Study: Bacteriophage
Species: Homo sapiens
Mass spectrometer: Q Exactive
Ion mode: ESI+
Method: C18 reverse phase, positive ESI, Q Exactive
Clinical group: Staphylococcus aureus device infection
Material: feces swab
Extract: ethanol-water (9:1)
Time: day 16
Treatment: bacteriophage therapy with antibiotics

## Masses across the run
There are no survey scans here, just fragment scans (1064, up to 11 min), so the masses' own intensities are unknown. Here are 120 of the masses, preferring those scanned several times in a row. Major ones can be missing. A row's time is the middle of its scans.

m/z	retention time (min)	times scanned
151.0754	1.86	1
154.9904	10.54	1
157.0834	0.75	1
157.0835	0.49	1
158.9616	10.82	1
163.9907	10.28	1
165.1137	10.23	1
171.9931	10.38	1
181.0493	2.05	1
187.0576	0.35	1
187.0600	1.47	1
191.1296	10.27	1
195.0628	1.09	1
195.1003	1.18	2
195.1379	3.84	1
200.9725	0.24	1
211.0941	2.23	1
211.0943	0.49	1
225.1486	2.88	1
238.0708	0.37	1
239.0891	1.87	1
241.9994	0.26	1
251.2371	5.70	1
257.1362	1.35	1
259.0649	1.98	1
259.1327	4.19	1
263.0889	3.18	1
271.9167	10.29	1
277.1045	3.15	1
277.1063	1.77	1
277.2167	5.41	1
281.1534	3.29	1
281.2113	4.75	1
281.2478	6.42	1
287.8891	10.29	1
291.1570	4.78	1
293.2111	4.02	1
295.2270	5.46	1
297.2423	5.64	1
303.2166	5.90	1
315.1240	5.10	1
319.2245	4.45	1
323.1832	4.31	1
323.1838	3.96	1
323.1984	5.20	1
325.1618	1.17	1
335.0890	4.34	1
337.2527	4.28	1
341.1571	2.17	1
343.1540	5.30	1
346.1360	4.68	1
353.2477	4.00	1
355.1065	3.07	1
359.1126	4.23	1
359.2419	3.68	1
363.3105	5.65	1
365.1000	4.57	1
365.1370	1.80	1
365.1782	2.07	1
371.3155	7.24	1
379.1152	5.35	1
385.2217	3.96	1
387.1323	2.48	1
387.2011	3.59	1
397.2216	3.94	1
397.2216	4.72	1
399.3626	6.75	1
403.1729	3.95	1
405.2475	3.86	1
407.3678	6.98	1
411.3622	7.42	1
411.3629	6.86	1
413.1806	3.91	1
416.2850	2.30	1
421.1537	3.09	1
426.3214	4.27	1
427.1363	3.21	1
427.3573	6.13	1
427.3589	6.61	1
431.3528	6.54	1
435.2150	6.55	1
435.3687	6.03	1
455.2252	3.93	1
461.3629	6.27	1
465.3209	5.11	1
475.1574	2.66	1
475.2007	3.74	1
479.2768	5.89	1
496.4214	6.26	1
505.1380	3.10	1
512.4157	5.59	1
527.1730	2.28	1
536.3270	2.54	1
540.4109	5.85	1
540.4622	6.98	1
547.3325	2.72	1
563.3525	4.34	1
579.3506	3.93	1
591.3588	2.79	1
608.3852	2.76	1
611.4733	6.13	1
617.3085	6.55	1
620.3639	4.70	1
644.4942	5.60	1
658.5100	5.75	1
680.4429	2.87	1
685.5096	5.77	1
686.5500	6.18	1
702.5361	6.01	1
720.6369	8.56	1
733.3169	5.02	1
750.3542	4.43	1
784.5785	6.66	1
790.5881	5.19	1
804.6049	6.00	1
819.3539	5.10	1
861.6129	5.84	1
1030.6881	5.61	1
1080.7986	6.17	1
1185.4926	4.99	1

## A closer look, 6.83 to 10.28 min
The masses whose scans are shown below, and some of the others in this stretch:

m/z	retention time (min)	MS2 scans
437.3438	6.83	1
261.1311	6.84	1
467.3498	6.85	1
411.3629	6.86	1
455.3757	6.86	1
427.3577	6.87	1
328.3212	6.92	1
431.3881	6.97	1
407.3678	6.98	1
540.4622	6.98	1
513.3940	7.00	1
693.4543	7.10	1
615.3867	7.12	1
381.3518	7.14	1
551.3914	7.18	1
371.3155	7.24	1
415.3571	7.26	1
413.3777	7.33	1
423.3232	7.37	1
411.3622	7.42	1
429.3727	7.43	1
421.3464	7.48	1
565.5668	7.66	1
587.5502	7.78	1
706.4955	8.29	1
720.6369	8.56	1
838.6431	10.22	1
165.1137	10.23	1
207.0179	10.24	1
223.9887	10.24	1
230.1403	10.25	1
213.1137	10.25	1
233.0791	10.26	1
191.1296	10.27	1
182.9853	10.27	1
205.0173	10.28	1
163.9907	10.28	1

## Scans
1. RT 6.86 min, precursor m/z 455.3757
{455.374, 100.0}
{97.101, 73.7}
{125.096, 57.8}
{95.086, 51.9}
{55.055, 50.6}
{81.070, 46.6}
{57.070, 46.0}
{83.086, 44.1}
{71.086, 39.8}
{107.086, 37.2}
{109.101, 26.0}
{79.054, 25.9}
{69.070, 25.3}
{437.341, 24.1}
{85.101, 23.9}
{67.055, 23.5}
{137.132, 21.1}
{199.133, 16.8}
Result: By mass alone: 137.132 C10H17+, 125.096 C8H13O+, 109.101 C8H13+, 107.086 C8H11+, 97.101 C7H13+, 95.086 C7H11+, 85.101 C6H13+, 83.086 C6H11+, 81.070 C6H9+, 79.054 C6H7+, 71.086 C5H11+, 69.070 C5H9+, 67.055 C5H7+, 57.070 C4H9+, 55.055 C4H7+.

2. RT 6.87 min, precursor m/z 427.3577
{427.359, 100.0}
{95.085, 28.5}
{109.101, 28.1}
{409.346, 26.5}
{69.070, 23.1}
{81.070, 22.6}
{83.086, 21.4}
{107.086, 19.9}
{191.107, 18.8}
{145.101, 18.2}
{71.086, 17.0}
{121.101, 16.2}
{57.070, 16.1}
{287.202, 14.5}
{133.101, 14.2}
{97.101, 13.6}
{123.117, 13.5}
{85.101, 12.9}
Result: Composition C29H47O2+; not identified further.
Peak formulas, by exact mass: 57.070 C4H9+; 69.070 C5H9+; 71.086 C5H11+; 81.070 C6H9+; 83.086 C6H11+; 85.101 C6H13+; 95.085 C7H11+; 97.101 C7H13+; 107.086 C8H11+; 109.101 C8H13+; 121.101 C9H13+; 123.117 C9H15+; 133.101 C10H13+; 145.101 C11H13+; 191.107 C12H15O2+; 409.346 C29H45O+ loss of H2O; 427.359 C29H47O2+ precursor

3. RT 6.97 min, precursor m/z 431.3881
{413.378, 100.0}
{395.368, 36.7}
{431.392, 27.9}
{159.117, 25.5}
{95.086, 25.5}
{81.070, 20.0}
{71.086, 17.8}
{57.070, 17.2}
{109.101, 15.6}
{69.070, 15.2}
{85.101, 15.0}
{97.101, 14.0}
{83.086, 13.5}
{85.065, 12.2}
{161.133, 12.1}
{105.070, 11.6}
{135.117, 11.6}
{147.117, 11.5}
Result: C29H51O2+; most likely C29H50O2 as [M+H]+. No structure assigned.
Possible structures for C29H50O2 [M+H]+ (probability): Stigmast-4-ene-3,6-diol, CCC(CCC(C)C1CCC2C3CC(O)C4=CC(O)CCC4(C)C3CCC12C)C(C)C 0.19; CCC(CCC(C)C1CCC2C3CC4OC45CC(O)CCC5(C)C3CCC12C)C(C)C 0.04; 24-Ethylcholest-14-ene-3,16-diol, CCC(CCC(C)C1C(O)C=C2C3CCC4CC(O)CCC4(C)C3CCC21C)C(C)C 0.04; something else 0.73
Peak formulas, by exact mass: 57.070 C4H9+; 69.070 C5H9+; 71.086 C5H11+; 81.070 C6H9+; 83.086 C6H11+; 85.065 C5H9O+; 85.101 C6H13+; 95.086 C7H11+; 97.101 C7H13+; 105.070 C8H9+; 109.101 C8H13+; 135.117 C10H15+; 147.117 C11H15+; 159.117 C12H15+; 161.133 C12H17+; 395.368 C29H47+ loss of 2 H2O; 413.378 C29H49O+ loss of H2O; 431.392 C29H51O2+ precursor

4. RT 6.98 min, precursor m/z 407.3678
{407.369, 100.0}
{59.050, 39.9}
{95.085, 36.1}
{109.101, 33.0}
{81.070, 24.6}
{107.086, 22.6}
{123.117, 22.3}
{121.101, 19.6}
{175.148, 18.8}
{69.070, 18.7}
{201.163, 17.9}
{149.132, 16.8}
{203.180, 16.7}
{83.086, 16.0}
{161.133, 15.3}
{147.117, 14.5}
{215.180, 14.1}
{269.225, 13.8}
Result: Composition C30H47+; not identified further.
Peak formulas, by exact mass: 69.070 C5H9+; 81.070 C6H9+; 83.086 C6H11+; 95.085 C7H11+; 107.086 C8H11+; 109.101 C8H13+; 121.101 C9H13+; 123.117 C9H15+; 147.117 C11H15+; 149.132 C11H17+; 161.133 C12H17+; 175.148 C13H19+; 201.163 C15H21+; 203.180 C15H23+; 215.180 C16H23+; 407.369 C30H47+ precursor

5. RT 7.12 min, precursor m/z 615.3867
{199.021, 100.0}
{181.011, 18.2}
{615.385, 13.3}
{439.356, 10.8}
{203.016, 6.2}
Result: Tentative composition C34H56NaO8+.
Peak formulas, by exact mass: 181.011 C6H6NaO5+; 199.021 C6H8NaO6+; 203.016 C5H8NaO7+; 439.356 C30H47O2+; 615.385 C34H56NaO8+ precursor

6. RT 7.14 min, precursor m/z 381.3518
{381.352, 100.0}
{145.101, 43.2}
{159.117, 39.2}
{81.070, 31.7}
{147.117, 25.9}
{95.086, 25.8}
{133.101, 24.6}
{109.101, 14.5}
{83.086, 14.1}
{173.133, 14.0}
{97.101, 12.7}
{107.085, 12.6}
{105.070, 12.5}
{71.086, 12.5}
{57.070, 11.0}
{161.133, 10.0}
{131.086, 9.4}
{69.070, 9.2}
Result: Composition C28H45+; not identified further.
Peak formulas, by exact mass: 57.070 C4H9+; 69.070 C5H9+; 71.086 C5H11+; 81.070 C6H9+; 83.086 C6H11+; 95.086 C7H11+; 97.101 C7H13+; 105.070 C8H9+; 107.085 C8H11+; 109.101 C8H13+; 131.086 C10H11+; 133.101 C10H13+; 145.101 C11H13+; 147.117 C11H15+; 159.117 C12H15+; 161.133 C12H17+; 173.133 C13H17+; 381.352 C28H45+ precursor

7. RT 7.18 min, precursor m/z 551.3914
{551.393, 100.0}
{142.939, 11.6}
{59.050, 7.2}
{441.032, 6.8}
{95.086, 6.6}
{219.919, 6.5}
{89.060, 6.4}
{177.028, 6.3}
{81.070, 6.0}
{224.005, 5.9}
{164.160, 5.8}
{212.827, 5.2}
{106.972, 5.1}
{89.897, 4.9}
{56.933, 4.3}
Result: Composition C30H56NaO7+; not identified further. This scan alone may not settle the call.

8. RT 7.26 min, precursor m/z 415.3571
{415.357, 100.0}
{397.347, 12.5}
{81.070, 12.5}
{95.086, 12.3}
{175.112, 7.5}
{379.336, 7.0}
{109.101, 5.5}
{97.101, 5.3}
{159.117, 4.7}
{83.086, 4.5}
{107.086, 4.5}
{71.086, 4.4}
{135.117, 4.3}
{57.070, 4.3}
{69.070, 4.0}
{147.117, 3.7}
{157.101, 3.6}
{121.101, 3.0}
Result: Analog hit: cholestan-6-oxo-3,5-diol (LMST01010126) | CC(C)CCCC(C)C1CCC2C3CC(=O)C4(O)CC(O)CCC4(C)C3CCC12C | [M+H-H2O]+ | delta +14.0157 | +CH2. That gives C28H47O2+. Reads as one more CH2 (methylated form or homolog). The scaffold is a hypothesis.
Peak formulas, by exact mass: 57.070 C4H9+; 69.070 C5H9+; 71.086 C5H11+; 81.070 C6H9+; 83.086 C6H11+; 95.086 C7H11+; 97.101 C7H13+; 107.086 C8H11+; 109.101 C8H13+; 121.101 C9H13+; 135.117 C10H15+; 147.117 C11H15+; 157.101 C12H13+; 159.117 C12H15+; 175.112 C12H15O+; 379.336 C28H43+ loss of 2 H2O; 397.347 C28H45O+ loss of H2O; 415.357 C28H47O2+ precursor

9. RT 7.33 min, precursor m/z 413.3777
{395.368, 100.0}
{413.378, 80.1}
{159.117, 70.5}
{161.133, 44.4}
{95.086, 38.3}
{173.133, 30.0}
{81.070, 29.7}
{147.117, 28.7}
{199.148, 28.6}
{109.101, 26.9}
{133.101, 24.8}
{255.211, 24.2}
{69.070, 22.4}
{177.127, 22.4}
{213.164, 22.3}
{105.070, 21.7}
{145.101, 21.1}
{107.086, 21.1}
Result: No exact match. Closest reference: 7alpha-Hydroxycholesterol, CC(C)CCCC(C)C1CCC2C3C(O)C=C4CC(O)CCC4(C)C3CCC12C ([M+H-H2O]+ 385.3465), shifted by +28.0313 (+C2H4). That gives C29H49O+.
Peak formulas, by exact mass: 69.070 C5H9+; 81.070 C6H9+; 95.086 C7H11+; 105.070 C8H9+; 107.086 C8H11+; 109.101 C8H13+; 133.101 C10H13+; 145.101 C11H13+; 147.117 C11H15+; 159.117 C12H15+; 161.133 C12H17+; 173.133 C13H17+; 177.127 C12H17O+; 199.148 C15H19+; 213.164 C16H21+; 255.211 C19H27+; 395.368 C29H47+ loss of H2O; 413.378 C29H49O+ precursor

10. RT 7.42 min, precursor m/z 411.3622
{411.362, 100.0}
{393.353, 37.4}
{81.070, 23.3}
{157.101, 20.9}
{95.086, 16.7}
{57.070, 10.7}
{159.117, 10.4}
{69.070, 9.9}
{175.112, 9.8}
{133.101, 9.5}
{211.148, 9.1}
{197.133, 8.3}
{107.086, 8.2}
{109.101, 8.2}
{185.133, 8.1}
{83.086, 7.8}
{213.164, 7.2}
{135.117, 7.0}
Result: Composition C29H47O+; not identified further. Class: Steroids and steroid derivatives.
Peak formulas, by exact mass: 57.070 C4H9+; 69.070 C5H9+; 81.070 C6H9+; 83.086 C6H11+; 95.086 C7H11+; 107.086 C8H11+; 109.101 C8H13+; 133.101 C10H13+; 135.117 C10H15+; 157.101 C12H13+; 159.117 C12H15+; 175.112 C12H15O+; 185.133 C14H17+; 197.133 C15H17+; 211.148 C16H19+; 213.164 C16H21+; 393.353 C29H45+ loss of H2O; 411.362 C29H47O+ precursor

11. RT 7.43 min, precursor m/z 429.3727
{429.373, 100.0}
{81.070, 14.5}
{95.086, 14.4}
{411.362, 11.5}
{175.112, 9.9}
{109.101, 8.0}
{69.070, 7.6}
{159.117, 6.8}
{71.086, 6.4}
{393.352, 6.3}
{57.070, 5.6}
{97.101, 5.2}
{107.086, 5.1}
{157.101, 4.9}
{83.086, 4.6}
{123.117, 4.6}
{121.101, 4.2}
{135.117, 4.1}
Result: Tentatively CCC(CCC(C)C1CCC2C3C(=O)C=C4CC(O)CCC4(C)C3CCC12C)C(C)C or a related isomer (C29H48O2, [M+H]+). Class: Steroids and steroid derivatives.
Possible structures for C29H48O2 [M+H]+ (probability): CCC(CCC(C)C1CCC2C3C(=O)C=C4CC(O)CCC4(C)C3CCC12C)C(C)C 0.24; 6alpha-hydroxystigmast-4-en-3-one, CCC(CCC(C)C1CCC2C3CC(O)C4=CC(=O)CCC4(C)C3CCC12C)C(C)C 0.10; CCC(CCC(C)C1CCC2C3C(C=O)=C4CC(O)CCC4(C)C3CCC12C)C(C)C 0.05; something else 0.61
Peak formulas, by exact mass: 57.070 C4H9+; 69.070 C5H9+; 71.086 C5H11+; 81.070 C6H9+; 83.086 C6H11+; 95.086 C7H11+; 97.101 C7H13+; 107.086 C8H11+; 109.101 C8H13+; 121.101 C9H13+; 123.117 C9H15+; 135.117 C10H15+; 157.101 C12H13+; 159.117 C12H15+; 175.112 C12H15O+; 393.352 C29H45+ loss of 2 H2O; 411.362 C29H47O+ loss of H2O; 429.373 C29H49O2+ precursor

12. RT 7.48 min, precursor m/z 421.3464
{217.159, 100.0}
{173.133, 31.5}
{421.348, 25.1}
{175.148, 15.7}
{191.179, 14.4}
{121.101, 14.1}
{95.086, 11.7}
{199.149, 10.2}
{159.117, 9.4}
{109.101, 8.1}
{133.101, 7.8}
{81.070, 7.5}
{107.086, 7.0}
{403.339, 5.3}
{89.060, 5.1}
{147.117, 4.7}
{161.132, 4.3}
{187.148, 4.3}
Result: Composition C30H45O+; not identified further.
Peak formulas, by exact mass: 81.070 C6H9+; 95.086 C7H11+; 107.086 C8H11+; 109.101 C8H13+; 121.101 C9H13+; 133.101 C10H13+; 147.117 C11H15+; 159.117 C12H15+; 161.132 C12H17+; 173.133 C13H17+; 175.148 C13H19+; 187.148 C14H19+; 191.179 C14H23+; 199.149 C15H19+; 217.159 C15H21O+; 421.348 C30H45O+ precursor

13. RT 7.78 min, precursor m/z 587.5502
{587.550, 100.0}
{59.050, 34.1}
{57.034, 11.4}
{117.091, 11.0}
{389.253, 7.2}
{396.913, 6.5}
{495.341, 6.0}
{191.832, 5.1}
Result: Tentatively N-[2-(hexadecanoylamino)ethyl]octadecanamide, CCCCCCCCCCCCCCCCCC(=O)NCCNC(=O)CCCCCCCCCCCCCCC or a related isomer (C36H72N2O2, [M+Na]+). This ion alone may not settle the call.
Peak formulas, by exact mass: 57.034 C3H5O+; 59.050 C3H7O+; 117.091 C6H13O2+; 587.550 C36H72N2NaO2+ precursor

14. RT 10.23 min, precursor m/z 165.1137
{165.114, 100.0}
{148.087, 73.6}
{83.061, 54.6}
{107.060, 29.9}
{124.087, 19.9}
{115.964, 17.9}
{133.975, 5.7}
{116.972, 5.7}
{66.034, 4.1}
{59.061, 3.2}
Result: Composition C8H13N4+; not identified further.
Peak formulas, by exact mass: 59.061 C2H7N2+; 66.034 C4H4N+ loss of C4H9N3; 83.061 C4H7N2+ loss of C4H6N2; 107.060 C6H7N2+ loss of C2H6N2; 124.087 C6H10N3+ loss of C2H3N; 148.087 C8H10N3+ loss of NH3; 165.114 C8H13N4+ precursor

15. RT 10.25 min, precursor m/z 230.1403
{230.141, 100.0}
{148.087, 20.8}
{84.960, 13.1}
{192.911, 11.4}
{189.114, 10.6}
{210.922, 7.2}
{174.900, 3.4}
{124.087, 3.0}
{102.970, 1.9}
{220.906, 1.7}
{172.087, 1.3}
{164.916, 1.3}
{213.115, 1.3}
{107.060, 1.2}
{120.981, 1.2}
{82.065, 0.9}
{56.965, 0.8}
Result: Tentative composition C12H16N5+.

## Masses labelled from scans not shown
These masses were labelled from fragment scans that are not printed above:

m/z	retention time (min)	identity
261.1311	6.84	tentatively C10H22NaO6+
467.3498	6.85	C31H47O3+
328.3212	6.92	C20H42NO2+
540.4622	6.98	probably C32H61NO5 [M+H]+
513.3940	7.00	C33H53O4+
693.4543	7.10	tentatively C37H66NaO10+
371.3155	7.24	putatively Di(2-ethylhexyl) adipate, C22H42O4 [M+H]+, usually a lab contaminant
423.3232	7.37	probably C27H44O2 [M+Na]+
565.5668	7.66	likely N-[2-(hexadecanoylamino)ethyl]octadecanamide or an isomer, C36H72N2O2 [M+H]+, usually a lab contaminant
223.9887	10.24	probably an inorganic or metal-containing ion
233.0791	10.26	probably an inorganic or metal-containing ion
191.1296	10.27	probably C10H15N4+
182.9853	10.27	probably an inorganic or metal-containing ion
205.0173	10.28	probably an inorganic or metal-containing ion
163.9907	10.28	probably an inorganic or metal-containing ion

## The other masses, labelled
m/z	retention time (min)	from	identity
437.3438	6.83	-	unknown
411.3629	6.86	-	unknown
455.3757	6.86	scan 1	unknown
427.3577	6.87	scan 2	C29H47O2+
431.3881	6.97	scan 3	probably C29H50O2 [M+H]+
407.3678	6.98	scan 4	C30H47+
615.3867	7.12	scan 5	tentatively C34H56NaO8+
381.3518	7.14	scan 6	C28H45+
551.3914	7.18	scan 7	probably C30H56NaO7+
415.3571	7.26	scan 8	C28H47O2+
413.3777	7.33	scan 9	C29H49O+
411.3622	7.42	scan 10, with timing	probably [M+H-H2O]+ of the molecule that gives 429.3727 (C29H48O2)
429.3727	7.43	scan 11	tentatively CCC(CCC(C)C1CCC2C3C(=O)C=C4CC(O)CCC4(C)C3CCC12C)C(C)C or an isomer, C29H48O2 [M+H]+
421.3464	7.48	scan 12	C30H45O+
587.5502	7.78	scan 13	tentatively N-[2-(hexadecanoylamino)ethyl]octadecanamide or an isomer, C36H72N2O2 [M+Na]+, usually a lab contaminant
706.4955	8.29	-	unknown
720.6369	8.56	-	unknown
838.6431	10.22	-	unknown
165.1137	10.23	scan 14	C8H13N4+
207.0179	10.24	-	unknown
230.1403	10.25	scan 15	tentatively C12H16N5+
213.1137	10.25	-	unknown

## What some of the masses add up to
- At 7.43 min, 2 masses probably come from one molecule, tentatively CCC(CCC(C)C1CCC2C3C(=O)C=C4CC(O)CCC4(C)C3CCC12C)C(C)C or an isomer (C29H48O2): 429.3727 [M+H]+ and 411.3622 [M+H-H2O]+.